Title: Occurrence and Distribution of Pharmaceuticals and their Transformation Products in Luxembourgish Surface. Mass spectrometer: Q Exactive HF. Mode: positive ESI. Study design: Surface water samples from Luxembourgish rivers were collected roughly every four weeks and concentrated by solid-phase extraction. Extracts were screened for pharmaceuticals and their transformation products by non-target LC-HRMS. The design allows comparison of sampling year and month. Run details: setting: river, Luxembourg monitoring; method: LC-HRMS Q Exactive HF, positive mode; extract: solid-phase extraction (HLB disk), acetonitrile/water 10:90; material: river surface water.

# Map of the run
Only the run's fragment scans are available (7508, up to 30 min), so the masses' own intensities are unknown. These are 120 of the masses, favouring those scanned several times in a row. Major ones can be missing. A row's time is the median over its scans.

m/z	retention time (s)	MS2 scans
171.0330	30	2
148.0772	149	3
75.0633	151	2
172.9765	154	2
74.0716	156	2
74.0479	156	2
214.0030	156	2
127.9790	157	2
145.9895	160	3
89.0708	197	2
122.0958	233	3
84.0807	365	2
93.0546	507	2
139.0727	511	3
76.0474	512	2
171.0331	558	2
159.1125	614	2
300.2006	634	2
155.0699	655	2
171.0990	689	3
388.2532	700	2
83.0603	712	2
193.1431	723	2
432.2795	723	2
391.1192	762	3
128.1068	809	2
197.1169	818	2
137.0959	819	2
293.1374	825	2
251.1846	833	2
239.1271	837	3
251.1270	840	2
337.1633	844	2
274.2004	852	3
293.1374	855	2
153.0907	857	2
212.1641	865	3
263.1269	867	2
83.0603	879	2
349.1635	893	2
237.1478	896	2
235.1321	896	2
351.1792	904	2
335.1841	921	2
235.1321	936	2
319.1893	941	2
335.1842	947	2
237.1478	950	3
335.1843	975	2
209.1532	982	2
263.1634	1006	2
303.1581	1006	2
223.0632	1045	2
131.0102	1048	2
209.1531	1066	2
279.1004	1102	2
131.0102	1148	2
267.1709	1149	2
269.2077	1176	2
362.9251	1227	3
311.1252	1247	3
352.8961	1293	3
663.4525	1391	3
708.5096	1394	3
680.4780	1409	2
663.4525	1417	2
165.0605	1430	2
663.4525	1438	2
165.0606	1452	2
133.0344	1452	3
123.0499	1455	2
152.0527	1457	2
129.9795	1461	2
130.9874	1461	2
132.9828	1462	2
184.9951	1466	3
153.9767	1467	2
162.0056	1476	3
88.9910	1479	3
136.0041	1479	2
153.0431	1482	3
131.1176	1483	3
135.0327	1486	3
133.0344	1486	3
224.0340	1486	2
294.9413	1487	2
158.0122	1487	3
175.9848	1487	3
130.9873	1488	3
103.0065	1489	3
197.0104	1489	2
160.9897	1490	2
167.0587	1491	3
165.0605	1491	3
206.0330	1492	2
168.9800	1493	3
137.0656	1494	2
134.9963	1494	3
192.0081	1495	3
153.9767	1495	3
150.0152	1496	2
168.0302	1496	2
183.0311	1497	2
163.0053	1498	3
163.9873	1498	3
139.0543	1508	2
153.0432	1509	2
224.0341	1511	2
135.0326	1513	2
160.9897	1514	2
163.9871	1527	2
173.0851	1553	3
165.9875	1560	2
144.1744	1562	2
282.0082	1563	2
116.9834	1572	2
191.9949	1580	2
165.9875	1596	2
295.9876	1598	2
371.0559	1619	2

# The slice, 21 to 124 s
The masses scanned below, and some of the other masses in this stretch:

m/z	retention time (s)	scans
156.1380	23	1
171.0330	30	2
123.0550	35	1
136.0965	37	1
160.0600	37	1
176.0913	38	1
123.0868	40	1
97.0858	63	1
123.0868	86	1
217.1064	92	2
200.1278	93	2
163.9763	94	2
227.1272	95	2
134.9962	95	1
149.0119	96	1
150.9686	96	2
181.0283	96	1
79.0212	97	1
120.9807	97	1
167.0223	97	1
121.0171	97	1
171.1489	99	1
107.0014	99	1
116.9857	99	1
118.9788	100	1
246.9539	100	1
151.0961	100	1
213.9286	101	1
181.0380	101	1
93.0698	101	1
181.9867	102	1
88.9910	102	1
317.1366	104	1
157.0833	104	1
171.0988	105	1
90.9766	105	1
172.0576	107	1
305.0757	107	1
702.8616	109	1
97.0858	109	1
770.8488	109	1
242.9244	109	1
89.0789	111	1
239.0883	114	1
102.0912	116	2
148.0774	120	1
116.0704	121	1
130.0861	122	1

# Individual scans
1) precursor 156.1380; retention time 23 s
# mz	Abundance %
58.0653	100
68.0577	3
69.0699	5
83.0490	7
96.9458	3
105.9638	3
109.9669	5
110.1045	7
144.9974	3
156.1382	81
Likely Triacetonamine, CC1(C)CC(=O)CC(C)(C)N1 or a close isomer (C9H17NO, [M+H]+).
Ranked candidates for C9H17NO [M+H]+:
- 46% Triacetonamine, CC1(C)CC(=O)CC(C)(C)N1
- 54% something else
Fragment ions:
- 156.1382 C9H18NO+ precursor
- 83.0490 C5H7O+ (loss of C4H11N)
- 69.0699 C5H9+ (loss of C4H9NO)
- 58.0653 C3H8N+ (loss of C6H10O)

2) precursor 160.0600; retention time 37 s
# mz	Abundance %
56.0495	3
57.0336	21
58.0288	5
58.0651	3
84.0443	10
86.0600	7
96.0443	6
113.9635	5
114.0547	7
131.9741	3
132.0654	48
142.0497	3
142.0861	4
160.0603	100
Composition C6H10NO4+; not identified further.
Fragment ions:
- 160.0603 C6H10NO4+ precursor
- 142.0497 C6H8NO3+ (loss of H2O)
- 132.0654 C5H10NO3+ (loss of CO)
- 114.0547 C5H8NO2+ (loss of CH2O2)
- 96.0443 C5H6NO+ (loss of CH2O2 + H2O)
- 86.0600 C4H8NO+ (loss of C2H2O3)
- 84.0443 C4H6NO+ (loss of C2H4O3)
- 58.0651 C3H8N+ (loss of C3H2O4)
- 58.0288 C2H4NO+ (loss of C4H6O3)
- 57.0336 C3H5O+ (loss of C3H5NO3)
- 56.0495 C3H6N+ (loss of C3H4O4)

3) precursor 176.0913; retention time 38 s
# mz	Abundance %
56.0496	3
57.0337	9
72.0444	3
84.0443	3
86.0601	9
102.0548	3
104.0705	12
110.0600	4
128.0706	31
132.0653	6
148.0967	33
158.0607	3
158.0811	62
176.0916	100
Composition C7H14NO4+; not identified further.
Fragment ions:
- 176.0916 C7H14NO4+ precursor
- 158.0811 C7H12NO3+ (loss of H2O)
- 148.0967 C6H14NO3+ (loss of CO)
- 132.0653 C5H10NO3+ (loss of C2H4O)
- 128.0706 C6H10NO2+ (loss of CH4O2)
- 110.0600 C6H8NO+
- 104.0705 C4H10NO2+ (loss of C3H4O2)
- 102.0548 C4H8NO2+ (loss of C3H6O2)
- 86.0601 C4H8NO+ (loss of C3H6O3)
- 84.0443 C4H6NO+ (loss of C3H8O3)
- 72.0444 C3H6NO+ (loss of C4H8O3)
- 57.0337 C3H5O+ (loss of C4H9NO3)
- 56.0496 C3H6N+ (loss of C4H8O4)

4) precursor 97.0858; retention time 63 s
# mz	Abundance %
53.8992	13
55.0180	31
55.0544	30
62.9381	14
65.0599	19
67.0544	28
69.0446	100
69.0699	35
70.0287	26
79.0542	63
Losses from the precursor: CH4O to 65.0599.

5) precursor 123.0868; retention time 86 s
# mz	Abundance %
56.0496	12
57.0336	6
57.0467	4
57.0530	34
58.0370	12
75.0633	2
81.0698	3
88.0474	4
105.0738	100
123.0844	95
Unknown.

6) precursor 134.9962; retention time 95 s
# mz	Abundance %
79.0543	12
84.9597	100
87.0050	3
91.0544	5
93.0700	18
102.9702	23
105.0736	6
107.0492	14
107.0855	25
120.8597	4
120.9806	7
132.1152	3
Likely inorganic or metal-containing ion.

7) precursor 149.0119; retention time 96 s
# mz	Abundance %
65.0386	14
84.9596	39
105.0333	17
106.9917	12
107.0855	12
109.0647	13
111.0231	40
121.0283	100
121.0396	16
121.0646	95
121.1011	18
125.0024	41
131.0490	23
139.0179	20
Unassigned.

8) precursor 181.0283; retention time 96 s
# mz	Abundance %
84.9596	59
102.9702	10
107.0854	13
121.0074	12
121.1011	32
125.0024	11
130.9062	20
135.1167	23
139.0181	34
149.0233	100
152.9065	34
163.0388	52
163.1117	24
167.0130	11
Reads as calcium adduct ion (CaC6H9N2O2+).

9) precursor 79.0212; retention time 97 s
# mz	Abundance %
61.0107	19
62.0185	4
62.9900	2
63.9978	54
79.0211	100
Dimethyl sulfoxide, C[S+](C)[O-]; C2H6OS, [M+H]+. No standard was run.
Ranked candidates for C2H6OS [M+H]+:
- 90% Dimethyl sulfoxide, C[S+](C)[O-]
- 10% something else
Fragment ions:
- 79.0211 C2H7OS+ precursor
- 61.0107 C2H5S+ (loss of H2O)

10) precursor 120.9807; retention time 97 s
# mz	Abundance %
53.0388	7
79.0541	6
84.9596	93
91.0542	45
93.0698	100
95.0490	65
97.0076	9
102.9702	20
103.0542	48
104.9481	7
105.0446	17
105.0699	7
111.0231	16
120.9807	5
Likely inorganic or metal-containing ion. A better scan would help confirm this.

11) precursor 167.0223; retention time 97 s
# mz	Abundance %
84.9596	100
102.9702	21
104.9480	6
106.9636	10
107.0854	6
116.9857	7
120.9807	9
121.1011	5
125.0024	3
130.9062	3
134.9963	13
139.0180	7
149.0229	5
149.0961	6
Reads as calcium adduct ion (CaC3H11O5+).

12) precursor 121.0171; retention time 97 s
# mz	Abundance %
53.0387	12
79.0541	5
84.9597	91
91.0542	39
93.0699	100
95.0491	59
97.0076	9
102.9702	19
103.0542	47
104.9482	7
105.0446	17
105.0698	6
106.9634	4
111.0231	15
Reads as calcium adduct ion (CaC3H8NNa+). A better scan would help confirm this.

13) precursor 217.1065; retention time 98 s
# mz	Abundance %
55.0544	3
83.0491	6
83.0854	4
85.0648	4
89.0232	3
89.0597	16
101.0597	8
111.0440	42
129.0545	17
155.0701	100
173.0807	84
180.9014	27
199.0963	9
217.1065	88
[M+H]+ of C10H16O5; a weak lead is Lactone G (AA-DEG), O=C1CCCCC(=O)OCCOCCO1 or something close to it.
Ranked candidates for C10H16O5 [M+H]+:
- 47% Lactone G (AA-DEG), O=C1CCCCC(=O)OCCOCCO1
- 53% something else
Fragment ions:
- 217.1065 C10H17O5+ precursor
- 199.0963 C10H15O4+ (loss of H2O)
- 173.0807 C8H13O4+ (loss of C2H4O)
- 155.0701 C8H11O3+ (loss of C2H6O2)
- 129.0545 C6H9O3+ (loss of C4H8O2)
- 111.0440 C6H7O2+ (loss of C4H10O3)
- 101.0597 C5H9O2+ (loss of C5H8O3)
- 89.0597 C4H9O2+ (loss of C6H8O3)
- 85.0648 C5H9O+ (loss of C5H8O4)
- 83.0854 C6H11+ (loss of C4H6O5)
- 83.0491 C5H7O+ (loss of C5H10O4)

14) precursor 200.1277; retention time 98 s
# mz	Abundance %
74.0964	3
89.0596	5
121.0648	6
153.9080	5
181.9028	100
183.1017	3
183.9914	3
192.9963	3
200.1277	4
Tentative composition C10H18NO3+. Much of the strong signal is not assigned to this ion.

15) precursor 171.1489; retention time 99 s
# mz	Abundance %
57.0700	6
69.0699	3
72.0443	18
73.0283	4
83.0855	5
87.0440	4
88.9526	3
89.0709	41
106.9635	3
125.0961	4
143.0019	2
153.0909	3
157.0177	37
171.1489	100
[M+H]+ of C9H18N2O; a weak lead is 3-Cyclohexyl-1,1-dimethylurea, CN(C)C(=O)NC1CCCCC1 or something close to it.
Ranked candidates for C9H18N2O [M+H]+:
- 29% 3-Cyclohexyl-1,1-dimethylurea, CN(C)C(=O)NC1CCCCC1
- 71% something else
Fragment ions:
- 171.1489 C9H19N2O+ precursor
- 125.0961 C8H13O+ (loss of CH6N2)
- 89.0709 C3H9N2O+ (loss of C6H10)
- 83.0855 C6H11+ (loss of C3H8N2O)
- 72.0443 C3H6NO+ (loss of C6H13N)
- 69.0699 C5H9+ (loss of C4H10N2O)
- 57.0700 C4H9+ (loss of C5H10N2O)

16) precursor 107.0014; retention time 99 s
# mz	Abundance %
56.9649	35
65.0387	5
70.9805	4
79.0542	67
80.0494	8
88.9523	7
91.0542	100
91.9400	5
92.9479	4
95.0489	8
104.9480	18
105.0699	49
Likely inorganic or metal-containing ion. A better scan would help confirm this.

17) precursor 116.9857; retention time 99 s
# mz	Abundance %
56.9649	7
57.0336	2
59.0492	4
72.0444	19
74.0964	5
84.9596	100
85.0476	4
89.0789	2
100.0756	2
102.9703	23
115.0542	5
Likely inorganic or metal-containing ion.

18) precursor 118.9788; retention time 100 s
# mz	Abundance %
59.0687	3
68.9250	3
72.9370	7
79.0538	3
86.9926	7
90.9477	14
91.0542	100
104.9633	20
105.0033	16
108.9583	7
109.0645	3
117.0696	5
Reads as iron adduct ion (FeC2H7O2+). A better scan would help confirm this.

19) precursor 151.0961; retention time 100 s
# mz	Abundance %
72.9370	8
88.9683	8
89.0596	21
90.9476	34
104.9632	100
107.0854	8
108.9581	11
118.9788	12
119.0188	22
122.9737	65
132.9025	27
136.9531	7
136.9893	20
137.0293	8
Ion C6H15O4+, likely [M+H]+ of C6H14O4; structure open. Much of the strong signal is not assigned to this ion.

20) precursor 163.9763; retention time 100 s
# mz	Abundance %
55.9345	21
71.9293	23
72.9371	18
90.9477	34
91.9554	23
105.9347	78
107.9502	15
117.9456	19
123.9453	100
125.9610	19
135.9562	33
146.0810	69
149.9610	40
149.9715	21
Likely inorganic or metal-containing ion.

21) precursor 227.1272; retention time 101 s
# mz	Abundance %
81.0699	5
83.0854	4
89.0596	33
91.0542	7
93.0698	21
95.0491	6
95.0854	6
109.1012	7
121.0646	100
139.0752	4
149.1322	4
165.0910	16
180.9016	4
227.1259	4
Ion C12H19O4+, likely [M+H]+ of C12H18O4; structure open.
Ranked candidates for C12H18O4 [M+H]+:
- 43% 2-[2-(2-phenoxyethoxy)ethoxy]ethanol, OCCOCCOCCOc1ccccc1
- 57% something else
Fragment ions:
- 227.1259 C12H19O4+ precursor
- 165.0910 C10H13O2+ (loss of C2H6O2)
- 139.0752 C8H11O2+ (loss of C4H8O2)
- 121.0646 C8H9O+ (loss of C4H10O3)
- 109.1012 C8H13+ (loss of C4H6O4)
- 95.0854 C7H11+ (loss of C5H8O4)
- 95.0491 C6H7O+ (loss of C6H12O3)
- 93.0698 C7H9+ (loss of C5H10O4)
- 91.0542 C7H7+ (loss of C5H12O4)
- 89.0596 C4H9O2+ (loss of C8H10O2)
- 83.0854 C6H11+ (loss of C6H8O4)
- 81.0699 C6H9+ (loss of C6H10O4)

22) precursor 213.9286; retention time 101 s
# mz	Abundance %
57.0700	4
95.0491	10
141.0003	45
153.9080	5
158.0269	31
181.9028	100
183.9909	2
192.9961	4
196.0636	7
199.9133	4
Losses from the precursor: CH4O to 181.9028.

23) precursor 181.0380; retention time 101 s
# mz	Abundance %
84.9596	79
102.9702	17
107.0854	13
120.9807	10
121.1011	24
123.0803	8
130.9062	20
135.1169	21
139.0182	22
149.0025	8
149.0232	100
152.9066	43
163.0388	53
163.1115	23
Reads as calcium adduct ion (CaC4H13O5+).

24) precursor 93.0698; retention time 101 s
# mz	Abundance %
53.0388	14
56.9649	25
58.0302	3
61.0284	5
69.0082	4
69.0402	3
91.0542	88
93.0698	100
Composition C7H9+; not identified further.

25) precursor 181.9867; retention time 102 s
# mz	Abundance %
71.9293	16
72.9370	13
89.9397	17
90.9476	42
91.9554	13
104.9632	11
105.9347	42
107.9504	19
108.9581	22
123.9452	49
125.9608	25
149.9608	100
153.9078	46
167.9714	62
Likely inorganic or metal-containing ion.

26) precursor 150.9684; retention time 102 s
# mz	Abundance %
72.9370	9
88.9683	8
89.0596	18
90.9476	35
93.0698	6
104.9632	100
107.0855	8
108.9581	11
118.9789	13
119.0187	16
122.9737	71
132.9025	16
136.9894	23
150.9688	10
Likely inorganic or metal-containing ion.

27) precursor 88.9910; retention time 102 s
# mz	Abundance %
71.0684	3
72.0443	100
Likely inorganic or metal-containing ion. A better scan would help confirm this.

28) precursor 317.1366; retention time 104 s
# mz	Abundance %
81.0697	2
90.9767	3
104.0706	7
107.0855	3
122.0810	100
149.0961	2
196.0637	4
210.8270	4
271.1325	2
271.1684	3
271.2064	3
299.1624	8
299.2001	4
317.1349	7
Small ions: 122.0810 C4H12NO3+, 104.0706 C4H10NO2+.

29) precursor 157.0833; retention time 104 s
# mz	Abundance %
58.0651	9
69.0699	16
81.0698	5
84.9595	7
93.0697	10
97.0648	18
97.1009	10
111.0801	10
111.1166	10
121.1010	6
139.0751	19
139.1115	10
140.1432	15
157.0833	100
Tentative composition C6H14NaO3+. A better scan would help confirm this.

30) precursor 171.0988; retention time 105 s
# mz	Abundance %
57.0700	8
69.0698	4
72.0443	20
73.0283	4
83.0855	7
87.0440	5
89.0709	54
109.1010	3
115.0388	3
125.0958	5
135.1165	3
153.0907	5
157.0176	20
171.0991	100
Small ions: 57.0700 C4H9+.

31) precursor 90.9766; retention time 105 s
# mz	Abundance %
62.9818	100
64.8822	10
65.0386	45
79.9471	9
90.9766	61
Likely salt cluster ion.

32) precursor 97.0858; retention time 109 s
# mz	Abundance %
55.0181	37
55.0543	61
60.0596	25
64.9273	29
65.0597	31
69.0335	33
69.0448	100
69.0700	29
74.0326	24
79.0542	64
Losses from the precursor: CH4O to 65.0597.

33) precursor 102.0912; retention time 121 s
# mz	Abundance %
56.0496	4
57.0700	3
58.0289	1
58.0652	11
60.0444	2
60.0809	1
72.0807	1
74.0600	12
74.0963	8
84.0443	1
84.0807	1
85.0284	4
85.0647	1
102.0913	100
Composition C5H12NO+; not identified further.
Fragment ions:
- 102.0913 C5H12NO+ precursor
- 85.0647 C5H9O+ (loss of NH3)
- 84.0807 C5H10N+ (loss of H2O)
- 74.0963 C4H12N+ (loss of CO)
- 74.0600 C3H8NO+ (loss of C2H4)
- 72.0807 C4H10N+ (loss of CH2O)
- 60.0809 C3H10N+ (loss of C2H2O)
- 60.0444 C2H6NO+ (loss of C3H6)
- 58.0652 C3H8N+ (loss of C2H4O)
- 58.0289 C2H4NO+ (loss of C3H8)
- 57.0700 C4H9+ (loss of CH3NO)
- 56.0496 C3H6N+ (loss of C2H6O)

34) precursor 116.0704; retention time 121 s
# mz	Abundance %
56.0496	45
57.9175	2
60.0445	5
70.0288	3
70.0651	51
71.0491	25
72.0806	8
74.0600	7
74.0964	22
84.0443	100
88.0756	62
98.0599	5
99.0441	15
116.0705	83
Composition C5H10NO2+; not identified further.
Fragment ions:
- 116.0705 C5H10NO2+ precursor
- 99.0441 C5H7O2+ (loss of NH3)
- 98.0599 C5H8NO+ (loss of H2O)
- 88.0756 C4H10NO+ (loss of CO)
- 84.0443 C4H6NO+ (loss of CH4O)
- 74.0600 C3H8NO+ (loss of C2H2O)
- 72.0806 C4H10N+ (loss of CO2)
- 71.0491 C4H7O+ (loss of CH3NO)
- 70.0651 C4H8N+ (loss of CH2O2)
- 60.0445 C2H6NO+ (loss of C3H4O)
- 56.0496 C3H6N+ (loss of C2H4O2)

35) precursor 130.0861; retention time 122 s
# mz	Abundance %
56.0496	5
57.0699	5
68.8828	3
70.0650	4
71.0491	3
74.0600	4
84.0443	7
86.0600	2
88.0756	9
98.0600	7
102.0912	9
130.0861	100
Composition C6H12NO2+; not identified further.
Fragment ions:
- 130.0861 C6H12NO2+ precursor
- 102.0912 C5H12NO+ (loss of CO)
- 98.0600 C5H8NO+ (loss of CH4O)
- 88.0756 C4H10NO+ (loss of C2H2O)
- 86.0600 C4H8NO+ (loss of C2H4O)
- 84.0443 C4H6NO+ (loss of C2H6O)
- 74.0600 C3H8NO+ (loss of C3H4O)
- 71.0491 C4H7O+ (loss of C2H5NO)
- 70.0650 C4H8N+ (loss of C2H4O2)
- 57.0699 C4H9+ (loss of C2H3NO2)
- 56.0496 C3H6N+ (loss of C3H6O2)

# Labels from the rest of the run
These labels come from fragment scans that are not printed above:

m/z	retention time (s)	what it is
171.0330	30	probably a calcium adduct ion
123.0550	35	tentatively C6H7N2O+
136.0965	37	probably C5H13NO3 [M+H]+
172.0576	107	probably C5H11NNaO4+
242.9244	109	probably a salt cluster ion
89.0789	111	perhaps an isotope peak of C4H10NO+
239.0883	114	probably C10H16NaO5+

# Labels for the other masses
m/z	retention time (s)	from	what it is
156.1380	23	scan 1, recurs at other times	likely Triacetonamine or an isomer, C9H17NO [M+H]+, usually a lab contaminant (perhaps background, or a peak's tail)
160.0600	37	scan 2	C6H10NO4+
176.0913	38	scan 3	C7H14NO4+
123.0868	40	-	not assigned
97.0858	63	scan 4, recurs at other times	not assigned (perhaps background, or a peak's tail)
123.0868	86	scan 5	not assigned
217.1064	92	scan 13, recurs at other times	tentatively Lactone G (AA-DEG) or an isomer, C10H16O5 [M+H]+, usually a lab contaminant (perhaps background, or a peak's tail)
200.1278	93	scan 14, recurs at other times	tentatively C10H18NO3+ (the spectrum may be mixed) (perhaps background, or a peak's tail)
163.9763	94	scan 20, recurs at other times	probably an inorganic or metal-containing ion (perhaps background, or a peak's tail)
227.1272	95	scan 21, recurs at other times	probably C12H18O4 [M+H]+ (perhaps background, or a peak's tail)
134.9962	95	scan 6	probably an inorganic or metal-containing ion
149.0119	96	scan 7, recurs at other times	not assigned (perhaps background, or a peak's tail)
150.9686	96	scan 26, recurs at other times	probably an inorganic or metal-containing ion (perhaps background, or a peak's tail)
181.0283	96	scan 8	probably a calcium adduct ion
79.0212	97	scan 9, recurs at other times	Dimethyl sulfoxide, C2H6OS [M+H]+, usually a lab contaminant (perhaps background, or a peak's tail)
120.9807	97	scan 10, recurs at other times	probably an inorganic or metal-containing ion (perhaps background, or a peak's tail)
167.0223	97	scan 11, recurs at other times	probably a calcium adduct ion (perhaps background, or a peak's tail)
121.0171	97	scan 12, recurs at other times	probably a calcium adduct ion (perhaps background, or a peak's tail)
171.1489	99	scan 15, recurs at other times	tentatively 3-Cyclohexyl-1,1-dimethylurea or an isomer, C9H18N2O [M+H]+ (perhaps background, or a peak's tail)
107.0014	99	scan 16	probably an inorganic or metal-containing ion
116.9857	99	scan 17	probably an inorganic or metal-containing ion
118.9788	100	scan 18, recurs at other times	probably an iron adduct ion (perhaps background, or a peak's tail)
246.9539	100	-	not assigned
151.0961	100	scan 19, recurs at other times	probably C6H14O4 [M+H]+ (the spectrum may be mixed) (perhaps background, or a peak's tail)
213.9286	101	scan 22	not assigned
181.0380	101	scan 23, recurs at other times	probably a calcium adduct ion (perhaps background, or a peak's tail)
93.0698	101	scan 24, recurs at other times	probably C7H9+ (perhaps background, or a peak's tail)
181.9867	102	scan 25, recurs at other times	probably an inorganic or metal-containing ion (perhaps background, or a peak's tail)
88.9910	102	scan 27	probably an inorganic or metal-containing ion
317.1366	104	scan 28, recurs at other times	not assigned (perhaps background, or a peak's tail)
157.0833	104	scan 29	tentatively C6H14NaO3+
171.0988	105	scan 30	not assigned
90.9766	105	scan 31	probably a salt cluster ion
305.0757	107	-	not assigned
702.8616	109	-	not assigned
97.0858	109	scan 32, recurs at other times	not assigned (perhaps background, or a peak's tail)
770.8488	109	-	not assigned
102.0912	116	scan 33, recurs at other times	C5H12NO+ (perhaps background, or a peak's tail)
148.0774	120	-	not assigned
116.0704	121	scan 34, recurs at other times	C5H10NO2+ (perhaps background, or a peak's tail)
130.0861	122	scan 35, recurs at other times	C6H12NO2+ (perhaps background, or a peak's tail)